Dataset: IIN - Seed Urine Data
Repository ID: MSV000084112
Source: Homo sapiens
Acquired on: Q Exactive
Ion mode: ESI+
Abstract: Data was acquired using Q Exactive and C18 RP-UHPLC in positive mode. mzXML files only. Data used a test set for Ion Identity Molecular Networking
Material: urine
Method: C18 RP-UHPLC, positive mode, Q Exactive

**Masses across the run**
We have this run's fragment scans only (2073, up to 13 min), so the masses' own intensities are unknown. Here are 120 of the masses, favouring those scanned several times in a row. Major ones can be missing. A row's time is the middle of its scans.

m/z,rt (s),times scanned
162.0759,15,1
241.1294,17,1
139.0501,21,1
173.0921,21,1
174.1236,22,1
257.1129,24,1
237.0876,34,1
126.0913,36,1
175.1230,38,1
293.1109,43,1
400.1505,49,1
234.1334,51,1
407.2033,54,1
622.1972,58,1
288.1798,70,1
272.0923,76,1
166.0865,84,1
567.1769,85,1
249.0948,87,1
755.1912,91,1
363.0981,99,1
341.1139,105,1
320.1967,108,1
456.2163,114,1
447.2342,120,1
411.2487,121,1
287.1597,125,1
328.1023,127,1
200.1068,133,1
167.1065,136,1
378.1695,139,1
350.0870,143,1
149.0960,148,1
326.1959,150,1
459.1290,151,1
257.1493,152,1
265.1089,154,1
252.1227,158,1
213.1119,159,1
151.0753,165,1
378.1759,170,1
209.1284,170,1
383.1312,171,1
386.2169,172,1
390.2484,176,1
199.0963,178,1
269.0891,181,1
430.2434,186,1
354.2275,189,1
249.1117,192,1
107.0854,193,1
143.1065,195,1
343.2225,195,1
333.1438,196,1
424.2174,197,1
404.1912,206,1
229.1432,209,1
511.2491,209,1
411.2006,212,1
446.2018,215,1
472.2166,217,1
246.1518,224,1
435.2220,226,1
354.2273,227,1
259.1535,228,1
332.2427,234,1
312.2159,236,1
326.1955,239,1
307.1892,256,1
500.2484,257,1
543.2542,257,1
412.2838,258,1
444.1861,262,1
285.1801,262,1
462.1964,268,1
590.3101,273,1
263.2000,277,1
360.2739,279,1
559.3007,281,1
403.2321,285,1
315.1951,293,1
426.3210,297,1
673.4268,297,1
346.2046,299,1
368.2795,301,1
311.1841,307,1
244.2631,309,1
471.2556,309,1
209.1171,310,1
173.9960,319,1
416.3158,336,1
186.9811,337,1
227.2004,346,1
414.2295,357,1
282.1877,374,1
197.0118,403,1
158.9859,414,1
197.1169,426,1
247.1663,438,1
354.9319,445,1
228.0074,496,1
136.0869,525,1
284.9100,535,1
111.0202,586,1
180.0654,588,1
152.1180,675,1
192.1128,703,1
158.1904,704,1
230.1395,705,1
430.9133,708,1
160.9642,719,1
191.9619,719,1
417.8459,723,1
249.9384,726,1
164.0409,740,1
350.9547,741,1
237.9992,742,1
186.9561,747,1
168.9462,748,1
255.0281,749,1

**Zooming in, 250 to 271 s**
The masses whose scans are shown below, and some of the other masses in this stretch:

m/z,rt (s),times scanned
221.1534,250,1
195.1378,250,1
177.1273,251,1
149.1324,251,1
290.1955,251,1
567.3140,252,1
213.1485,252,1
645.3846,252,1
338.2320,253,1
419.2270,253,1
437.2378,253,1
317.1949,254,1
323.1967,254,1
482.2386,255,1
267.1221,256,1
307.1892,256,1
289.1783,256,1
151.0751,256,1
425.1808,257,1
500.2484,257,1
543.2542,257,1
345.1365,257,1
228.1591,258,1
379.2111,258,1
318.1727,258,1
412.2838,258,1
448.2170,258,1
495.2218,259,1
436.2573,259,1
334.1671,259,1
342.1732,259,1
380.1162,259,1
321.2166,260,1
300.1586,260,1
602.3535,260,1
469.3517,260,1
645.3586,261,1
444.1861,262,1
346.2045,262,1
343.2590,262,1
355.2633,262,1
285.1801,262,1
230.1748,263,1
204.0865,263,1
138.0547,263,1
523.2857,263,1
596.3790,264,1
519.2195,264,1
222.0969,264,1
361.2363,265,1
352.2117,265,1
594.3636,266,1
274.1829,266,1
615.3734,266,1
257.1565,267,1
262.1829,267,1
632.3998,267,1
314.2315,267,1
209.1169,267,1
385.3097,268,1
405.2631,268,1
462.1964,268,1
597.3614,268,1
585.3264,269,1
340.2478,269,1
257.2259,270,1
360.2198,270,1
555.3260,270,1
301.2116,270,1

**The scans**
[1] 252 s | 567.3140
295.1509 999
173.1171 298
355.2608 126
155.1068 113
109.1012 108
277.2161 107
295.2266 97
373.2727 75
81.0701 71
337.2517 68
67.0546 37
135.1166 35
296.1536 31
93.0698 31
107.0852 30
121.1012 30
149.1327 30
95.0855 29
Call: Tentative composition C30H47O10+. A better scan would help confirm this.

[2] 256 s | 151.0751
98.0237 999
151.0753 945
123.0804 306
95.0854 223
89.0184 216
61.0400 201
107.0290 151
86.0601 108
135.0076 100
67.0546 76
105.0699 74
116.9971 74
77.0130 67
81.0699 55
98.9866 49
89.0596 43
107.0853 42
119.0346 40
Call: Ion formula C9H11O2+; adduct and structure open. May be an in-source fragment. Much of the strong signal is not assigned to this ion.

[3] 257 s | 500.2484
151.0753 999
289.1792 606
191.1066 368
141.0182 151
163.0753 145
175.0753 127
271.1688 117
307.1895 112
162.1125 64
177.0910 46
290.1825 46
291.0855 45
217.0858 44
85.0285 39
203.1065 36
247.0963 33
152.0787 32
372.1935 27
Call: C24H38NO10+; most likely C24H34O10 as [M+NH4]+. No structure assigned.
Peak assignments: 141.0182 C6H5O4+; 151.0753 C9H11O2+; 162.1125 C7H16NO3+; 163.0753 C10H11O2+; 175.0753 C11H11O2+; 177.0910 C11H13O2+; 191.1066 C12H15O2+; 217.0858 C13H13O3+; 271.1688 C18H23O2+; 289.1792 C18H25O3+; 307.1895 C18H27O4+

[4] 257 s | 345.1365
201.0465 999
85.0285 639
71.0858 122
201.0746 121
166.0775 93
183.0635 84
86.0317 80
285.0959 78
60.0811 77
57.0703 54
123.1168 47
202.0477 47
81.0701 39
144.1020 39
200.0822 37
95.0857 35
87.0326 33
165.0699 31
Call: Likely De(carboxymethoxy) cetirizine acetic acid, O=C(O)CN1CCN(C(c2ccccc2)c2ccc(Cl)cc2)CC1 (C19H21ClN2O2, [M+H]+). Likely class: Benzene and substituted derivatives.
Ranked candidates for C19H21ClN2O2 [M+H]+: De(carboxymethoxy) cetirizine acetic acid, O=C(O)CN1CCN(C(c2ccccc2)c2ccc(Cl)cc2)CC1 (0.71); other (0.29)
Peak assignments: 57.0703 C4H9+; 60.0811 C3H10N+; 71.0858 C5H11+; 85.0285 C4H5O2+; 123.1168 C9H15+; 201.0465 C13H10Cl+ (piece *C(c1ccccc1)c1ccc(Cl)cc1)

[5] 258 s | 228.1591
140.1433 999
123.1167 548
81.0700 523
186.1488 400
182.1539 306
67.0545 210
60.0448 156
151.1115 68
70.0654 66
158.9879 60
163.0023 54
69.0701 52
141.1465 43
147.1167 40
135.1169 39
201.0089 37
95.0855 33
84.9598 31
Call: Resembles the [M+H]+ spectrum of 1-acetamido-4-methylcyclohexane-1-carboxylic acid (CC(=O)NC1(C(=O)O)CCC(C)CC1, m/z 200.1281); the precursor differs by +C2H4. That gives C12H21NO3 ([M+H]+). The formula is firmer than the structure.
Peak assignments: 60.0448 C2H6NO+; 67.0545 C5H7+; 69.0701 C5H9+; 70.0654 C4H8N+; 81.0700 C6H9+; 95.0855 C7H11+; 123.1167 C9H15+; 140.1433 C9H18N+ (C3H4O3 lost); 182.1539 C11H20NO+ (CH2O2 lost); 186.1488 C10H20NO2+ (C2H2O lost)

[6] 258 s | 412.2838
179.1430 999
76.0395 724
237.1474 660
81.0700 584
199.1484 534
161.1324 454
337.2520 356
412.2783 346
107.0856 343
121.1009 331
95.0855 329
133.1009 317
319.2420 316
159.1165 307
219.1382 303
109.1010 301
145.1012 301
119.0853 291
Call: Tentative composition C26H38NO3+.
Peak assignments: 76.0395 C2H6NO2+; 81.0700 C6H9+; 95.0855 C7H11+; 107.0856 C8H11+; 109.1010 C8H13+; 119.0853 C9H11+; 121.1009 C9H13+; 133.1009 C10H13+; 145.1012 C11H13+; 159.1165 C12H15+; 161.1324 C12H17+; 179.1430 C12H19O+; 199.1484 C15H19+; 219.1382 C14H19O2+; 237.1474 C14H21O3+; 319.2420 C24H31+ (C2H7NO3 lost); 337.2520 C24H33O+ (C2H5NO2 lost)

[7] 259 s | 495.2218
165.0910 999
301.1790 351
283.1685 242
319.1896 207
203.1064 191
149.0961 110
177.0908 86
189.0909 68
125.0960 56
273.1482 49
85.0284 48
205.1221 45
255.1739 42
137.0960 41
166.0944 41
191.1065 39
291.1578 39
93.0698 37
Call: Ion formula C25H35O10+; adduct and structure open.
Peak assignments: 85.0284 C4H5O2+; 125.0960 C8H13O+; 137.0960 C9H13O+; 149.0961 C10H13O+; 165.0910 C10H13O2+; 177.0908 C11H13O2+; 189.0909 C12H13O2+; 203.1064 C13H15O2+; 205.1221 C13H17O2+; 255.1739 C18H23O+; 273.1482 C17H21O3+; 283.1685 C19H23O2+; 301.1790 C19H25O3+; 319.1896 C19H27O4+

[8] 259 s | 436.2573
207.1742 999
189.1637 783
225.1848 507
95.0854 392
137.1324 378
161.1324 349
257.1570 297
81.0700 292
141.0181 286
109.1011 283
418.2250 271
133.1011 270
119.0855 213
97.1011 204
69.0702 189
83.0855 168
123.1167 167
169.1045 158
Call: Fragments with one fitting formula: 161.1324 C12H17+, 137.1324 C10H17+, 133.1011 C10H13+, 123.1167 C9H15+, 119.0855 C9H11+, 109.1011 C8H13+, 97.1011 C7H13+, 95.0854 C7H11+, 83.0855 C6H11+, 81.0700 C6H9+, 69.0702 C5H9+.

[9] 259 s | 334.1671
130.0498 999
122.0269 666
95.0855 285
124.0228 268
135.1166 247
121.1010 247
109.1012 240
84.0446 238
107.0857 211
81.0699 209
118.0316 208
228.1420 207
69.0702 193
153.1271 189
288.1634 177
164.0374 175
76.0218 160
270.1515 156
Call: Tentative composition C15H28NO5S+.
Peak assignments: 69.0702 C5H9+; 76.0218 C2H6NS+; 81.0699 C6H9+; 84.0446 C4H6NO+; 95.0855 C7H11+; 107.0857 C8H11+; 109.1012 C8H13+; 118.0316 C4H8NOS+; 121.1010 C9H13+; 122.0269 C3H8NO2S+; 130.0498 C5H8NO3+; 135.1166 C10H15+; 153.1271 C10H17O+; 164.0374 C5H10NO3S+; 228.1420 C12H22NOS+; 270.1515 C14H24NO2S+ (CH2O2 + H2O lost); 288.1634 C14H26NO3S+ (CH2O2 lost)

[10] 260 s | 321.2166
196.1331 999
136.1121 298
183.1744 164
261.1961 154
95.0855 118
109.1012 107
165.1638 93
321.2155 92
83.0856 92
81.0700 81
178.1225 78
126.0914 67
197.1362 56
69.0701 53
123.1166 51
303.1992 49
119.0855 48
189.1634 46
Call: Tentative composition C18H29N2O3+.
Peak assignments: 69.0701 C5H9+; 81.0700 C6H9+; 83.0856 C6H11+; 95.0855 C7H11+; 109.1012 C8H13+; 119.0855 C9H11+; 123.1166 C9H15+; 126.0914 C7H12NO+; 136.1121 C9H14N+; 165.1638 C12H21+; 178.1225 C11H16NO+; 183.1744 C12H23O+; 189.1634 C14H21+; 196.1331 C11H18NO2+; 261.1961 C16H25N2O+ (C2H4O2 lost); 321.2155 C18H29N2O3+ precursor

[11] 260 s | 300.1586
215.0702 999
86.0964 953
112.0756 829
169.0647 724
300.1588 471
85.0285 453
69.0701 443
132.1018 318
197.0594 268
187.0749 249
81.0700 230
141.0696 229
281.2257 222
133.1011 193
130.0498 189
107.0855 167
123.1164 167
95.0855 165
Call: C18H22NO3+; most likely C18H21NO3 as [M+H]+. No structure assigned.
Ranked candidates for C18H21NO3 [M+H]+: O=C(C=CC=CC=Cc1ccc(O)c(O)c1)N1CCCCC1 (0.44); O=C(CC=CC=Cc1ccc2c(c1)OCO2)N1CCCCC1 (0.03); other (0.53)
Peak assignments: 69.0701 C5H9+; 81.0700 C6H9+; 85.0285 C4H5O2+; 86.0964 C5H12N+; 95.0855 C7H11+; 107.0855 C8H11+; 112.0756 C6H10NO+; 123.1164 C9H15+; 130.0498 C5H8NO3+; 132.1018 C6H14NO2+; 133.1011 C10H13+; 141.0696 C11H9+; 169.0647 C12H9O+; 187.0749 C12H11O2+; 197.0594 C13H9O2+; 215.0702 C13H11O3+ (C5H11N lost); 300.1588 C18H22NO3+ precursor

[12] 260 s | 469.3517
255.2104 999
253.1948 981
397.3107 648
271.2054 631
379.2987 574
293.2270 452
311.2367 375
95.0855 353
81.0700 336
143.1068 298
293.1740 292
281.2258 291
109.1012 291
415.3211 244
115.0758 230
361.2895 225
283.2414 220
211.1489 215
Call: C27H49O6+; most likely C27H48O6 as [M+H]+. No structure assigned. Likely class: Steroids and steroid derivatives.
Peak assignments: 81.0700 C6H9+; 95.0855 C7H11+; 109.1012 C8H13+; 115.0758 C6H11O2+; 143.1068 C8H15O2+; 211.1489 C16H19+; 253.1948 C19H25+; 255.2104 C19H27+; 379.2987 C27H39O+; 397.3107 C27H41O2+; 415.3211 C27H43O3+ (3 H2O lost)

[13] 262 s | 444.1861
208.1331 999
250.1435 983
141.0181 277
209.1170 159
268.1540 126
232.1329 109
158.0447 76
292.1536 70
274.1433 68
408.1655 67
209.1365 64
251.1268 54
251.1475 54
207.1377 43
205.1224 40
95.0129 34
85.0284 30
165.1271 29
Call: Ion formula C20H30NO10+; adduct and structure open.
Peak assignments: 141.0181 C6H5O4+; 158.0447 C6H8NO4+; 207.1377 C13H19O2+; 208.1331 C12H18NO2+; 209.1170 C12H17O3+; 232.1329 C14H18NO2+; 250.1435 C14H20NO3+; 251.1268 C14H19O4+; 268.1540 C14H22NO4+; 274.1433 C16H20NO3+; 292.1536 C16H22NO4+; 408.1655 C20H26NO8+ (2 H2O lost)

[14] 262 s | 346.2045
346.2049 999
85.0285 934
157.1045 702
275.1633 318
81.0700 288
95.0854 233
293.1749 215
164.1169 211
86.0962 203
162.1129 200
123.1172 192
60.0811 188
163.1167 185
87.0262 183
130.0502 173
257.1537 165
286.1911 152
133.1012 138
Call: Formula candidates: C17H32NO4S+ 0.50. Fragments with one fitting formula: 162.1129 C7H16NO3+, 133.1012 C10H13+, 130.0502 C5H8NO3+, 123.1172 C9H15+, 95.0854 C7H11+, 86.0962 C5H12N+, 85.0285 C4H5O2+, 81.0700 C6H9+, 60.0811 C3H10N+.

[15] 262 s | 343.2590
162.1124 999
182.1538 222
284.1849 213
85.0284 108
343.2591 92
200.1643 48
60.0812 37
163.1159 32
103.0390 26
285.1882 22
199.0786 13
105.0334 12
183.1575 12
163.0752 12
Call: Tentative composition C18H35N2O4+.
Peak assignments: 85.0284 C4H5O2+; 162.1124 C7H16NO3+; 182.1538 C11H20NO+; 200.1643 C11H22NO2+; 284.1849 C15H26NO4+ (C3H9N lost); 343.2591 C18H35N2O4+ precursor

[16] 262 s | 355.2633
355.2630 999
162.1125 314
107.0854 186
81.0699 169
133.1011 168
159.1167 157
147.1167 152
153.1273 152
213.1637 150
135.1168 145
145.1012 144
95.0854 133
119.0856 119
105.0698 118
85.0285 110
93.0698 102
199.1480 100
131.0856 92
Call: Tentative composition C24H35O2+.
Peak assignments: 81.0699 C6H9+; 85.0285 C4H5O2+; 93.0698 C7H9+; 95.0854 C7H11+; 105.0698 C8H9+; 107.0854 C8H11+; 119.0856 C9H11+; 131.0856 C10H11+; 133.1011 C10H13+; 135.1168 C10H15+; 145.1012 C11H13+; 147.1167 C11H15+; 153.1273 C10H17O+; 159.1167 C12H15+; 199.1480 C15H19+; 213.1637 C16H21+; 355.2630 C24H35O2+ precursor

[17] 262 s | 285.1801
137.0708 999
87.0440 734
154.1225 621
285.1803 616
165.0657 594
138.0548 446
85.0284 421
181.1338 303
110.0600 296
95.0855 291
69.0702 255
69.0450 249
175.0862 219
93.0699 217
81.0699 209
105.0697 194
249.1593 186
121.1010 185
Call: Formula candidates: C14H25N2O4+ 0.90. If right, neutral C14H24N2O4, [M+H]+. If C14H25N2O4+: peaks explained: 249.1593 C14H21N2O2+, 181.1338 C10H17N2O+, 154.1225 C9H16NO+, 138.0548 C7H8NO2+, 137.0708 C7H9N2O+, 121.1010 C9H13+, 110.0600 C6H8NO+, 105.0697 C8H9+, 95.0855 C7H11+, 93.0699 C7H9+, 87.0440 C4H7O2+, 85.0284 C4H5O2+, 81.0699 C6H9+, 69.0702 C5H9+, 69.0450 C3H5N2+. Losses from the precursor: 2 H2O to 249.1593.

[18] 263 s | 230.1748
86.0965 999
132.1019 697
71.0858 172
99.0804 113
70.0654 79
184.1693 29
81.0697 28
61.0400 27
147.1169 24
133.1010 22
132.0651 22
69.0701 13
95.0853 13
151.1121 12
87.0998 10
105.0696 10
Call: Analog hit: Leu-C7:0 | CCCCCCC(=O)NC(CC(C)C)C(=O)O | [M+H]+ | delta -14.0157 | -CH2. Ion C12H24NO3+, neutral C12H23NO3. Suggests one CH2 fewer (demethylated form or lower homolog).
Peak assignments: 69.0701 C5H9+; 71.0858 C5H11+; 81.0697 C6H9+; 86.0965 C5H12N+; 95.0853 C7H11+; 99.0804 C6H11O+; 132.1019 C6H14NO2+ (C6H10O lost); 133.1010 C10H13+; 184.1693 C11H22NO+ (CH2O2 lost)

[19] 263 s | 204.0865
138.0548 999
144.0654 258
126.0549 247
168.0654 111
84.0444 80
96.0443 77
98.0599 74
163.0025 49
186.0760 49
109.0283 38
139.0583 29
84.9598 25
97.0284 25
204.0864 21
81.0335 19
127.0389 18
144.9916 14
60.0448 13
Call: Ion formula C8H14NO5+; adduct and structure open. Likely class: Organooxygen compounds.
Peak assignments: 84.0444 C4H6NO+; 96.0443 C5H6NO+; 98.0599 C5H8NO+; 126.0549 C6H8NO2+ (C2H6O3 lost); 138.0548 C7H8NO2+; 144.0654 C6H10NO3+ (C2H4O2 lost); 168.0654 C8H10NO3+ (2 H2O lost); 186.0760 C8H12NO4+ (H2O lost); 204.0864 C8H14NO5+ precursor

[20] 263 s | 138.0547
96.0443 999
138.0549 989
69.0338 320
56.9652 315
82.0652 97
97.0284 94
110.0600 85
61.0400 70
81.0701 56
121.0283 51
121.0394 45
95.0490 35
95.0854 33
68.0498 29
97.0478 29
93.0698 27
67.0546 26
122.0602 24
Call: Ion formula C7H8NO2+; adduct and structure open.
Peak assignments: 69.0338 C4H5O+ (C3H3NO lost); 82.0652 C5H8N+ (C2O2 lost); 96.0443 C5H6NO+ (C2H2O lost); 97.0284 C5H5O2+ (C2H3N lost); 110.0600 C6H8NO+ (CO lost); 121.0283 C7H5O2+ (NH3 lost); 138.0549 C7H8NO2+ precursor

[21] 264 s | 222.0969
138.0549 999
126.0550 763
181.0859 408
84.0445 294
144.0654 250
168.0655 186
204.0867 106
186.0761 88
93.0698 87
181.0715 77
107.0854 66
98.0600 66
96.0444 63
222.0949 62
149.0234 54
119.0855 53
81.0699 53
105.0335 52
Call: Likely N-acetylglucosamine, CC(=O)NC1C(O)OC(CO)C(O)C1O or a close isomer (C8H15NO6, [M+H]+). Likely class: Organooxygen compounds.
Peak assignments: 81.0699 C6H9+; 84.0445 C4H6NO+; 93.0698 C7H9+; 96.0444 C5H6NO+; 98.0600 C5H8NO+; 105.0335 C7H5O+; 126.0550 C6H8NO2+; 138.0549 C7H8NO2+; 144.0654 C6H10NO3+ (C2H6O3 lost); 168.0655 C8H10NO3+ (3 H2O lost); 181.0715 C6H13O6+ (C2H3N lost); 186.0761 C8H12NO4+ (2 H2O lost); 204.0867 C8H14NO5+ (H2O lost); 222.0949 C8H16NO6+ precursor

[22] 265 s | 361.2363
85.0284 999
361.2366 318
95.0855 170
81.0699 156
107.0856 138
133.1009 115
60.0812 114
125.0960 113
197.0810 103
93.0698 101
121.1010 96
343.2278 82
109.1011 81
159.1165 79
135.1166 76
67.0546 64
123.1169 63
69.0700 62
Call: Ion formula C22H33O4+; adduct and structure open.
Peak assignments: 67.0546 C5H7+; 69.0700 C5H9+; 81.0699 C6H9+; 85.0284 C4H5O2+; 93.0698 C7H9+; 95.0855 C7H11+; 107.0856 C8H11+; 109.1011 C8H13+; 121.1010 C9H13+; 123.1169 C9H15+; 125.0960 C8H13O+; 133.1009 C10H13+; 135.1166 C10H15+; 159.1165 C12H15+; 197.0810 C10H13O4+; 343.2278 C22H31O3+ (H2O lost); 361.2366 C22H33O4+ precursor

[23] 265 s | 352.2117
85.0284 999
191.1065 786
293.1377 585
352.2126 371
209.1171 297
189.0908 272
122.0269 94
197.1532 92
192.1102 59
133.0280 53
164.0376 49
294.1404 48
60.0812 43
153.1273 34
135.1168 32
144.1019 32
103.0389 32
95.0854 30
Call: Ion formula C19H30NO5+; adduct and structure open.
Peak assignments: 60.0812 C3H10N+; 85.0284 C4H5O2+; 133.0280 C8H5O2+; 189.0908 C12H13O2+; 191.1065 C12H15O2+; 197.1532 C12H21O2+; 209.1171 C12H17O3+; 293.1377 C16H21O5+ (C3H9N lost); 352.2126 C19H30NO5+ precursor

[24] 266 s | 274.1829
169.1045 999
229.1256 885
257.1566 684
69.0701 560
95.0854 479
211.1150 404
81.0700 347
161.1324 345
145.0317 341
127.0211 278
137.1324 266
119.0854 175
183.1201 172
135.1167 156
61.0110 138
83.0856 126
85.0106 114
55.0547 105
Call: Ion formula C14H28NO2S+; adduct and structure open.
Peak assignments: 55.0547 C4H7+; 61.0110 C2H5S+; 69.0701 C5H9+; 81.0700 C6H9+; 83.0856 C6H11+; 85.0106 C4H5S+; 95.0854 C7H11+; 119.0854 C9H11+; 127.0211 C6H7OS+; 135.1167 C10H15+; 137.1324 C10H17+; 145.0317 C6H9O2S+; 161.1324 C12H17+; 169.1045 C10H17S+; 183.1201 C11H19S+ (C3H9NO2 lost); 211.1150 C12H19OS+; 229.1256 C12H21O2S+ (C2H7N lost); 257.1566 C14H25O2S+ (NH3 lost)

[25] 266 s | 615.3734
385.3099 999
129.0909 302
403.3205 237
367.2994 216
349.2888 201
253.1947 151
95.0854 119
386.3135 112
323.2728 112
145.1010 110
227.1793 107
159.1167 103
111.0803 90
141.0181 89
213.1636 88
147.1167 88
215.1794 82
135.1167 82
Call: C32H55O11+; most likely C32H54O11 as [M+H]+. No structure assigned. Likely class: Steroids and steroid derivatives.
Peak assignments: 95.0854 C7H11+; 111.0803 C7H11O+; 129.0909 C7H13O2+; 135.1167 C10H15+; 141.0181 C6H5O4+; 145.1010 C11H13+; 147.1167 C11H15+; 159.1167 C12H15+; 213.1636 C16H21+; 215.1794 C16H23+; 227.1793 C17H23+; 253.1947 C19H25+; 323.2728 C24H35+; 385.3099 C26H41O2+; 403.3205 C26H43O3+

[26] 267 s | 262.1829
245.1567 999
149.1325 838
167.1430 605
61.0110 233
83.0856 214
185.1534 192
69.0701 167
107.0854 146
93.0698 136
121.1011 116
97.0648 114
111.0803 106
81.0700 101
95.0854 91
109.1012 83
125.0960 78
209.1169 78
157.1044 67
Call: Precursor ion composition C13H28NO2S+; no structure assigned.
Peak assignments: 61.0110 C2H5S+; 69.0701 C5H9+; 81.0700 C6H9+; 83.0856 C6H11+; 93.0698 C7H9+; 95.0854 C7H11+; 97.0648 C6H9O+; 107.0854 C8H11+; 109.1012 C8H13+; 111.0803 C7H11O+; 121.1011 C9H13+; 125.0960 C8H13O+; 149.1325 C11H17+; 157.1044 C9H17S+; 167.1430 C11H19O+; 185.1534 C11H21O2+ (C2H7NS lost); 245.1567 C13H25O2S+ (NH3 lost)

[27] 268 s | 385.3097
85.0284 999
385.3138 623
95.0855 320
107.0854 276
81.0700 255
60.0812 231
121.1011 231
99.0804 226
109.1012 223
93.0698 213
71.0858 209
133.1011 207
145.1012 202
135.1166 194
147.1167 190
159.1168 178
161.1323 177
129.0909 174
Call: Fragments with one fitting formula: 161.1323 C12H17+, 159.1168 C12H15+, 147.1167 C11H15+, 145.1012 C11H13+, 135.1166 C10H15+, 133.1011 C10H13+, 129.0909 C7H13O2+, 121.1011 C9H13+, 109.1012 C8H13+, 107.0854 C8H11+, 99.0804 C6H11O+, 95.0855 C7H11+, 93.0698 C7H9+, 85.0284 C4H5O2+, 81.0700 C6H9+, 71.0858 C5H11+, 60.0812 C3H10N+.

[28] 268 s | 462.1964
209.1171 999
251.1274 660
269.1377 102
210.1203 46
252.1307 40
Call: C20H32NO11+; most likely C20H28O11 as [M+NH4]+. No structure assigned.
Peak assignments: 209.1171 C12H17O3+; 251.1274 C14H19O4+; 269.1377 C14H21O5+

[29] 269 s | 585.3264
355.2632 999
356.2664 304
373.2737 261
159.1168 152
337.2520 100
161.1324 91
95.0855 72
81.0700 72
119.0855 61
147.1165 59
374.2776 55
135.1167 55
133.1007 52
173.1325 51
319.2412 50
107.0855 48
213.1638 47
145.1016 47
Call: C30H49O11+; most likely C30H48O11 as [M+H]+. No structure assigned. Likely class: Steroids and steroid derivatives.
Ranked candidates for C30H48O11 [M+H]+: hyocholate 6-O-(beta-glucuronate), CC(CCC(=O)O)C1CCC2C3C(O)C(OC4OC(C(=O)O)C(O)C(O)C4O)C4CC(O)CCC4(C)C3CCC12C (0.08); CC(CCC(=O)O)C1CCC2C3C(OC4OC(C(=O)O)C(O)C(O)C4O)C(O)C4CC(O)CCC4(C)C3CCC12C (0.06); other (0.86)
Peak assignments: 81.0700 C6H9+; 95.0855 C7H11+; 107.0855 C8H11+; 119.0855 C9H11+; 133.1007 C10H13+; 135.1167 C10H15+; 145.1016 C11H13+; 147.1165 C11H15+; 159.1168 C12H15+; 161.1324 C12H17+; 173.1325 C13H17+; 213.1638 C16H21+; 319.2412 C24H31+; 355.2632 C24H35O2+; 373.2737 C24H37O3+

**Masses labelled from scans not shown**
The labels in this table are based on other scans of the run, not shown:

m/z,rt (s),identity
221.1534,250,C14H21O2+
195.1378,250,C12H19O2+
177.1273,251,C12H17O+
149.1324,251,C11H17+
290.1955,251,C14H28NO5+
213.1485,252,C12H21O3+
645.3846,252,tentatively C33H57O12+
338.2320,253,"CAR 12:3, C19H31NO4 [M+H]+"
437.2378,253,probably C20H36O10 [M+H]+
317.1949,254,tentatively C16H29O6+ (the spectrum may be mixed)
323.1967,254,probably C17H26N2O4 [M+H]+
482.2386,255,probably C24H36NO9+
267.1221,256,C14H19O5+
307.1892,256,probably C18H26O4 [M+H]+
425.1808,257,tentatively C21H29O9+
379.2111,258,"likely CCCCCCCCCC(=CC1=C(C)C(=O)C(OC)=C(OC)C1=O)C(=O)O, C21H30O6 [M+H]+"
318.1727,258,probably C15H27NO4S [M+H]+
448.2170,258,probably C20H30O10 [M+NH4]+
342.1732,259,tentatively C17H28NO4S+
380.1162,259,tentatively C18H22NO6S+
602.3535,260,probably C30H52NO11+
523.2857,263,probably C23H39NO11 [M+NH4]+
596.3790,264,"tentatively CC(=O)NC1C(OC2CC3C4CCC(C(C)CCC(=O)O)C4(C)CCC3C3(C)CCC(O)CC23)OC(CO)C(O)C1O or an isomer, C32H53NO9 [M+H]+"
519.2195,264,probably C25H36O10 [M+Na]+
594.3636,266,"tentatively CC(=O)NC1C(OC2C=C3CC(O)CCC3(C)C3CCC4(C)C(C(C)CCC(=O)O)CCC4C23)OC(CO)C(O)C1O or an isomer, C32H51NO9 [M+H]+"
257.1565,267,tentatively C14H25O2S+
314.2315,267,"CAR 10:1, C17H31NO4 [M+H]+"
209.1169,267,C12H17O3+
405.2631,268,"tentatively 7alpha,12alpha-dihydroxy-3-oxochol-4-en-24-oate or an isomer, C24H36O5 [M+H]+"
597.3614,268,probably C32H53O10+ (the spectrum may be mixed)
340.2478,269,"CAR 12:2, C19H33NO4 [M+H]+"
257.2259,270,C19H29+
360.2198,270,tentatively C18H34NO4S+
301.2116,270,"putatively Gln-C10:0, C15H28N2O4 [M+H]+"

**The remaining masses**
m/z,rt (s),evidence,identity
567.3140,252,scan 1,tentatively C30H47O10+
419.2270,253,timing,probably [M+H-H2O]+ of the molecule that gives 437.2378 (C20H36O10)
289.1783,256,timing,probably [M+H-H2O]+ of the molecule that gives 307.1892 (C18H26O4)
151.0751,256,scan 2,probably C9H11O2+ (the spectrum may be mixed)
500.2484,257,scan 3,probably C24H34O10 [M+NH4]+
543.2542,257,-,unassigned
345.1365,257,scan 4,"likely De(carboxymethoxy) cetirizine acetic acid, C19H21ClN2O2 [M+H]+"
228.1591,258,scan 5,probably C12H21NO3 [M+H]+
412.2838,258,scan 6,tentatively C26H38NO3+
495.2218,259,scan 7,C25H35O10+
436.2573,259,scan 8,unassigned
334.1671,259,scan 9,tentatively C15H28NO5S+
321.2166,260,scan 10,tentatively C18H29N2O3+
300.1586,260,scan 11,probably C18H21NO3 [M+H]+
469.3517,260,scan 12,probably C27H48O6 [M+H]+
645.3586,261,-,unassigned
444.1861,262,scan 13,C20H30NO10+
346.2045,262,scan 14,unassigned
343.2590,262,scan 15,tentatively C18H35N2O4+
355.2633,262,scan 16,tentatively C24H35O2+
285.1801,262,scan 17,unassigned
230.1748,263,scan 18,probably C12H23NO3 [M+H]+
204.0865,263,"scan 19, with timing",probably [M+H-H2O]+ of the molecule that gives 222.0969 (likely N-acetylglucosamine or an isomer)
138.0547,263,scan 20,C7H8NO2+
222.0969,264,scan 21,"likely N-acetylglucosamine or an isomer, C8H15NO6 [M+H]+"
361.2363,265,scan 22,C22H33O4+
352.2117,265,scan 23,C19H30NO5+
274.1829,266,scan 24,C14H28NO2S+
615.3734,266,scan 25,probably C32H54O11 [M+H]+
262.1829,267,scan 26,C13H28NO2S+
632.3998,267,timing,probably [M+NH4]+ of the molecule that gives 615.3734 (C32H54O11)
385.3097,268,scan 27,unassigned
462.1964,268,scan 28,probably C20H28O11 [M+NH4]+
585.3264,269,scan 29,probably C30H48O11 [M+H]+
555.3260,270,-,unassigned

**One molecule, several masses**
- At 253 s, 2 masses probably come from one molecule, C20H36O10: 437.2378 [M+H]+ and 419.2270 [M+H-H2O]+.
- At 256 s, 2 masses probably come from one molecule, C18H26O4: 307.1892 [M+H]+ and 289.1783 [M+H-H2O]+.
- At 264 s, 2 masses probably come from one molecule, likely N-acetylglucosamine or an isomer (C8H15NO6): 222.0969 [M+H]+ and 204.0865 [M+H-H2O]+.
- At 266 s, 2 masses probably come from one molecule, C32H54O11: 615.3734 [M+H]+ and 632.3998 [M+NH4]+.